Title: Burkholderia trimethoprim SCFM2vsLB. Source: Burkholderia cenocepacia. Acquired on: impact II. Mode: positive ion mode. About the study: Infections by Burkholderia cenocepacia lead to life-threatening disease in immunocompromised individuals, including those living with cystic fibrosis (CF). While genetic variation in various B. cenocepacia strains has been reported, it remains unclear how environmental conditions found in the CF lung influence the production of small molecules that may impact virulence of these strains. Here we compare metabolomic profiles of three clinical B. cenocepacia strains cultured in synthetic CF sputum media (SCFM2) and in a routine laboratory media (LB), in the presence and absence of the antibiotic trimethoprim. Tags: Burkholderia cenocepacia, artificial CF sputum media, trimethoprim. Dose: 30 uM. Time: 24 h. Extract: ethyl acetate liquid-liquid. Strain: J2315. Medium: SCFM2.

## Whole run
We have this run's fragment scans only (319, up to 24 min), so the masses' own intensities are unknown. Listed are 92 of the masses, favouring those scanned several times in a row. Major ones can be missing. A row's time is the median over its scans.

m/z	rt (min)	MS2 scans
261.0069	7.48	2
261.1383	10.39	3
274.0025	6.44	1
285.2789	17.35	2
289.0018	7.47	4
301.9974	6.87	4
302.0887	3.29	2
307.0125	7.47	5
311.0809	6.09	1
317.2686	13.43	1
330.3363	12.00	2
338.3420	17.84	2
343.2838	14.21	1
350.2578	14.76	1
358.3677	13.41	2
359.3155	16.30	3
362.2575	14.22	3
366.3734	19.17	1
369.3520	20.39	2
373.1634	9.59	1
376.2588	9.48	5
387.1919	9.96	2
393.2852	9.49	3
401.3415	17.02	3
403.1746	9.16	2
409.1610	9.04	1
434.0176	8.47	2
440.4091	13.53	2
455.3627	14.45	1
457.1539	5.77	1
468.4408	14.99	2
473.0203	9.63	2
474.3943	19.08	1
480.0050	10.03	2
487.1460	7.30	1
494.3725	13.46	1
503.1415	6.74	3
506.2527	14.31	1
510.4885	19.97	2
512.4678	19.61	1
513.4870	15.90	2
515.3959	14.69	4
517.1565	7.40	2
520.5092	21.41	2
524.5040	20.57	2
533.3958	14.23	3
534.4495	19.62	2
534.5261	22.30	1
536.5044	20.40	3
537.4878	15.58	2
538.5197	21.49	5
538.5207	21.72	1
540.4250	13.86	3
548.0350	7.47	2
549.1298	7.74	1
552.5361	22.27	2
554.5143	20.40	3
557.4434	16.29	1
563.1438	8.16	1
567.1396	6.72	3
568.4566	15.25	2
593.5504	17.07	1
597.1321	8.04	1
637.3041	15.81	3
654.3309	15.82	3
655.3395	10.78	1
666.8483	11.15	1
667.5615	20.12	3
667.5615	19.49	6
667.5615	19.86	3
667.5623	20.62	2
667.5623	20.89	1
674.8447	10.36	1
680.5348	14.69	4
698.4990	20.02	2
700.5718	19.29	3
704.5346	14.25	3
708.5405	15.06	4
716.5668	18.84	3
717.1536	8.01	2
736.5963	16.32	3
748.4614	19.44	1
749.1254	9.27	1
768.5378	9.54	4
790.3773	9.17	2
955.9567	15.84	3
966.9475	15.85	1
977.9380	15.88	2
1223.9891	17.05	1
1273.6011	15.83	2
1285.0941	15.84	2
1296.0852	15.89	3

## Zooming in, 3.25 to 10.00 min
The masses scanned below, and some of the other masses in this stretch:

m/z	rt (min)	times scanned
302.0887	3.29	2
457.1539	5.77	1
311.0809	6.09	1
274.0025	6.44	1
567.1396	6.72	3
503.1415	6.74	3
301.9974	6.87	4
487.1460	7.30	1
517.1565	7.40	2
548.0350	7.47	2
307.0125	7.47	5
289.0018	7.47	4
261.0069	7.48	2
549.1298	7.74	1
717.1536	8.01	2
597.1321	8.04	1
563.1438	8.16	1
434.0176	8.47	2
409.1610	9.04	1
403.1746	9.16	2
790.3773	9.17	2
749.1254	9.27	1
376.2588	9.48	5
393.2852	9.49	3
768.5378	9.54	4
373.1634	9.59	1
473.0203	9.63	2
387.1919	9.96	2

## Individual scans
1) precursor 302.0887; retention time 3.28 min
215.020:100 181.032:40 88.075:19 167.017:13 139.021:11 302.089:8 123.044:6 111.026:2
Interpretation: Likely formula C13H19NO3S2 ([M+H]+, ion C13H20NO3S2+).
Peak assignments:
- 302.089: C13H20NO3S2+ (precursor)
- 215.020: C9H11O2S2+
- 181.032: C9H9O2S+
- 167.017: C8H7O2S+
- 139.021: C7H7OS+
- 123.044: C7H7O2+
- 88.075: C4H10NO+

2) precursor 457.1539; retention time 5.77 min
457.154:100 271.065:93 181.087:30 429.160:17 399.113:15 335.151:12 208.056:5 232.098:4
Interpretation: Likely formula C22H24N4O5S ([M+H]+, ion C22H25N4O5S+).
Peak assignments:
- 457.154: C22H25N4O5S+ (precursor)
- 429.160: C21H25N4O4S+
- 399.113: C19H19N4O4S+
- 181.087: C10H13O3+

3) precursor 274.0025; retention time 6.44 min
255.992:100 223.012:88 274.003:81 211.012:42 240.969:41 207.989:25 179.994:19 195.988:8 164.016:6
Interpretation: Likely formula C10H11NO2S3 ([M+H]+, ion C10H12NO2S3+).
Peak assignments:
- 274.003: C10H12NO2S3+ (precursor)
- 255.992: C10H10NOS3+
- 207.989: C9H6NOS2+
- 195.988: C8H6NOS2+
- 179.994: C8H6NS2+
- 164.016: C8H6NOS+

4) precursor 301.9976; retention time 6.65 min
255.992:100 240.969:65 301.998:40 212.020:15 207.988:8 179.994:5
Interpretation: Reads as metal adduct ion.

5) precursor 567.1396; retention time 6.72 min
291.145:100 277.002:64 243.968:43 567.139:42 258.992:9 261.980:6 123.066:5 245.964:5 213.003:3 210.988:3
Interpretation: Ranked ion formulas (unconfirmed): C25H27O15+ 0.22. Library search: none.

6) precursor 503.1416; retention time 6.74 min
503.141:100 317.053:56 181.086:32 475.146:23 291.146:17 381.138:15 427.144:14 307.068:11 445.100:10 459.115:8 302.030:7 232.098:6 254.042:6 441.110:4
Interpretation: Likely formula C23H26N4O5S2 ([M+H]+, ion C23H27N4O5S2+).
Peak assignments:
- 503.141: C23H27N4O5S2+ (precursor)
- 475.146: C22H27N4O4S2+
- 459.115: C21H23N4O4S2+
- 445.100: C20H21N4O4S2+
- 441.110: C21H21N4O3S2+
- 254.042: C10H12N3OS2+
- 181.086: C10H13O3+

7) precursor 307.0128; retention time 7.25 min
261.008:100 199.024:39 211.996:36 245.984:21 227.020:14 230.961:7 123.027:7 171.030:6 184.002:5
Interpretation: Level 2: C11H14O4S3 | [M+H]+ | Oc1c(SC)c(CC(=O)O)c(O)c(SC)c1SC.
Peak assignments:
- 261.008: C10H13O2S3+
- 230.961: C8H7O2S3+
- 199.024: C9H11OS2+
- 171.030: C8H11S2+

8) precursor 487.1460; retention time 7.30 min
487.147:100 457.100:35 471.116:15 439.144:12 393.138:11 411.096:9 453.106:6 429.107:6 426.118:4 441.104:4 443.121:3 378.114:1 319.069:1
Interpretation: Losses from the precursor: C2H6O to 441.104, CH4S to 439.144. Ranked ion formulas (unconfirmed): C21H27O13+ 0.40. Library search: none.

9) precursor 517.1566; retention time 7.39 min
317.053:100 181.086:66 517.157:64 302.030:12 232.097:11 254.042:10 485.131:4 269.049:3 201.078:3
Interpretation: Ion formula probably C24H29N4O5S2+.
Peak assignments:
- 517.157: C24H29N4O5S2+ (precursor)
- 485.131: C23H25N4O4S2+
- 232.097: C13H14NO3+
- 181.086: C10H13O3+

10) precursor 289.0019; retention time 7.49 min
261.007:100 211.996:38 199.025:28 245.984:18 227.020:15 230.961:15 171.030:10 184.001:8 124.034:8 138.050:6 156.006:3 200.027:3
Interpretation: This mass peaks at the same time as that of scan 7, and the two masses fit one molecule, C11H14O4S3, as [M+H]+ there and [M+H-H2O]+ here. The ion is then C11H13O3S3+.
Peak assignments:
- 261.007: C10H13O2S3+
- 230.961: C8H7O2S3+
- 227.020: C10H11O2S2+
- 199.025: C9H11OS2+
- 171.030: C8H11S2+
Chance of each structure for C11H14O4S3 [M+H-H2O]+:
- 0.11 CSc1c(O)c(SC)c(SC)c(O)c1CC(=O)O
- 0.89 not listed

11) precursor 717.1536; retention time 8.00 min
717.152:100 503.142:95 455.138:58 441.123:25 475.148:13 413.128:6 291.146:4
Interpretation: Ranked ion formulas (unconfirmed): C29H33O21+ 0.34. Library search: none.

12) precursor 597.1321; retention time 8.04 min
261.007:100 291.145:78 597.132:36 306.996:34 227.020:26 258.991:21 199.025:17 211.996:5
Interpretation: Ranked ion formulas (unconfirmed): C22H29O19+ 0.16. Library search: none.

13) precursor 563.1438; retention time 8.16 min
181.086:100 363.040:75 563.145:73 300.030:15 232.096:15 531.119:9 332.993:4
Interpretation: Ranked ion formulas (unconfirmed): C19H31O19+ 0.37. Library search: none.

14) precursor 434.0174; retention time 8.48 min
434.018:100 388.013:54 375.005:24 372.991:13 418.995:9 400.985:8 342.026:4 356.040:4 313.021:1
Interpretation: Losses from the precursor: CH2O2 to 388.013. Ranked ion formulas (unconfirmed): C14H12NO15+ 0.15; C18H12NO10S+ 0.14; C18H17BrN3O3S+ 0.14. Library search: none.

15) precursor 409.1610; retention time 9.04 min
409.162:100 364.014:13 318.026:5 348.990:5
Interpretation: Ion formula C22H26NaO6+; adduct and structure open. Another ion of the same compound would help confirm this.

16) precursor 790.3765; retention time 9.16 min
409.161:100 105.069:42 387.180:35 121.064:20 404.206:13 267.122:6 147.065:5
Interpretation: Ion formula probably C44H56NO12+. Another ion of the same compound would help confirm this.
Peak assignments:
- 387.180: C22H27O6+
- 267.122: C14H19O5+
- 147.065: C6H11O4+
- 121.064: C8H9O+
- 105.069: C8H9+

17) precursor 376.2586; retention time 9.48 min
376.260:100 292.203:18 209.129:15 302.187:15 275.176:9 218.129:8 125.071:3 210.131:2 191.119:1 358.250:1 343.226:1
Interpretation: [M+H]+ of C21H33N3O3; best candidate, uncertain: CC(C)(C)C(=O)Nc1cc(NC(=O)C(C)(C)C)cc(NC(=O)C(C)(C)C)c1. Class: Benzene and substituted derivatives.
Peak assignments:
- 376.260: C21H34N3O3+ (precursor)
- 358.250: C21H32N3O2+
- 302.187: C17H24N3O2+
- 292.203: C16H26N3O2+
- 275.176: C16H23N2O2+
- 218.129: C12H16N3O+
- 209.129: C11H17N2O2+
- 191.119: C11H15N2O+
- 125.071: C6H9N2O+
Chance of each structure for C21H33N3O3 [M+H]+:
- 0.69 CC(C)(C)C(=O)Nc1cc(NC(=O)C(C)(C)C)cc(NC(=O)C(C)(C)C)c1
- 0.31 not listed

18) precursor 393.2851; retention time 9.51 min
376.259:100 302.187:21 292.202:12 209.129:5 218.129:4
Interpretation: Appears at about the same time as scan 17, and together they fit one molecule, C21H33N3O3, as [M+H]+ there and [M+NH4]+ here. [M+NH4]+ of C21H33N3O3; best candidate, uncertain: CC(C)(C)C(=O)Nc1cc(NC(=O)C(C)(C)C)cc(NC(=O)C(C)(C)C)c1. Class: Benzene and substituted derivatives.
Peak assignments:
- 376.259: C21H34N3O3+
- 292.202: C16H26N3O2+
- 209.129: C11H17N2O2+
Chance of each structure for C21H33N3O3 [M+NH4]+:
- 0.65 CC(C)(C)C(=O)Nc1cc(NC(=O)C(C)(C)C)cc(NC(=O)C(C)(C)C)c1
- 0.05 N-[3,5-bis(2-methylbutanoylamino)phenyl]-2-methylbutanamide, CCC(C)C(=O)Nc1cc(NC(=O)C(C)CC)cc(NC(=O)C(C)CC)c1
- 0.30 not listed

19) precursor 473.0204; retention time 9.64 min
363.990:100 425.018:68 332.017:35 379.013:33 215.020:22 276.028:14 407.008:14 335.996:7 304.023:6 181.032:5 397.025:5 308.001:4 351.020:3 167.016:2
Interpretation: Likely iron adduct ion: FeC14H20NO12Na+.

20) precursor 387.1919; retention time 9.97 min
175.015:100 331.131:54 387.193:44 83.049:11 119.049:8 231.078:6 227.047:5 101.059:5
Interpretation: Ion formula probably C21H27N2O5+.
Peak assignments:
- 387.193: C21H27N2O5+ (precursor)
- 331.131: C17H19N2O5+
- 231.078: C12H11N2O3+
- 227.047: C12H7N2O3+
- 119.049: C8H7O+
- 101.059: C5H9O2+
- 83.049: C5H7O+

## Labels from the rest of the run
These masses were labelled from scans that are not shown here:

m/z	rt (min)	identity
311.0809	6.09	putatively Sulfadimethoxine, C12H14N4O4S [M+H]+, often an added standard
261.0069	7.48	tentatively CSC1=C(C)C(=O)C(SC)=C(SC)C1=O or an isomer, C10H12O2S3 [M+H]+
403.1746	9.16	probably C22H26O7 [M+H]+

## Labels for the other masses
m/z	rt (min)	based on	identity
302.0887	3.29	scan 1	probably C13H19NO3S2 [M+H]+
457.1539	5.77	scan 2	probably C22H24N4O5S [M+H]+
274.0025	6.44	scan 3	probably C10H11NO2S3 [M+H]+
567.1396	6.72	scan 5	unknown
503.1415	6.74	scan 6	probably C23H26N4O5S2 [M+H]+
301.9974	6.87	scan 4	probably a metal adduct ion
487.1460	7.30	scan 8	unknown
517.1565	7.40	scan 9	tentatively C24H29N4O5S2+
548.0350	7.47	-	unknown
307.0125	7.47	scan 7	putatively CSc1c(O)c(SC)c(SC)c(O)c1CC(=O)O, C11H14O4S3 [M+H]+
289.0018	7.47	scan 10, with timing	probably [M+H-H2O]+ of the molecule that gives 307.0125 (putatively CSc1c(O)c(SC)c(SC)c(O)c1CC(=O)O)
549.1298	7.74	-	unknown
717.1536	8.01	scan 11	unknown
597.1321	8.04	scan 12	unknown
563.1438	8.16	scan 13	unknown
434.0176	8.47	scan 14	unknown
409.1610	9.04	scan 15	probably C22H26NaO6+
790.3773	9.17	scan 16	tentatively C44H56NO12+
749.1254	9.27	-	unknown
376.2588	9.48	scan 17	tentatively CC(C)(C)C(=O)Nc1cc(NC(=O)C(C)(C)C)cc(NC(=O)C(C)(C)C)c1, C21H33N3O3 [M+H]+, usually a lab contaminant
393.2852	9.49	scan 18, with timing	probably [M+NH4]+ of the molecule that gives 376.2588 (C21H33N3O3), usually a lab contaminant
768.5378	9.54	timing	probably [2M+NH4]+ of the molecule that gives 376.2588 (C21H33N3O3), usually a lab contaminant
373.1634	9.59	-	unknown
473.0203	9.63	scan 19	probably an iron adduct ion
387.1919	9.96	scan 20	tentatively C21H27N2O5+

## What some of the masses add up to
- At 7.47 min, 2 masses probably come from one molecule, putatively CSc1c(O)c(SC)c(SC)c(O)c1CC(=O)O (C11H14O4S3): 307.0125 [M+H]+ and 289.0018 [M+H-H2O]+.
- At 9.48 min, 3 masses probably come from one molecule, tentatively CC(C)(C)C(=O)Nc1cc(NC(=O)C(C)(C)C)cc(NC(=O)C(C)(C)C)c1 (C21H33N3O3), usually a lab contaminant: 376.2588 [M+H]+, 393.2852 [M+NH4]+ and 768.5378 [2M+NH4]+.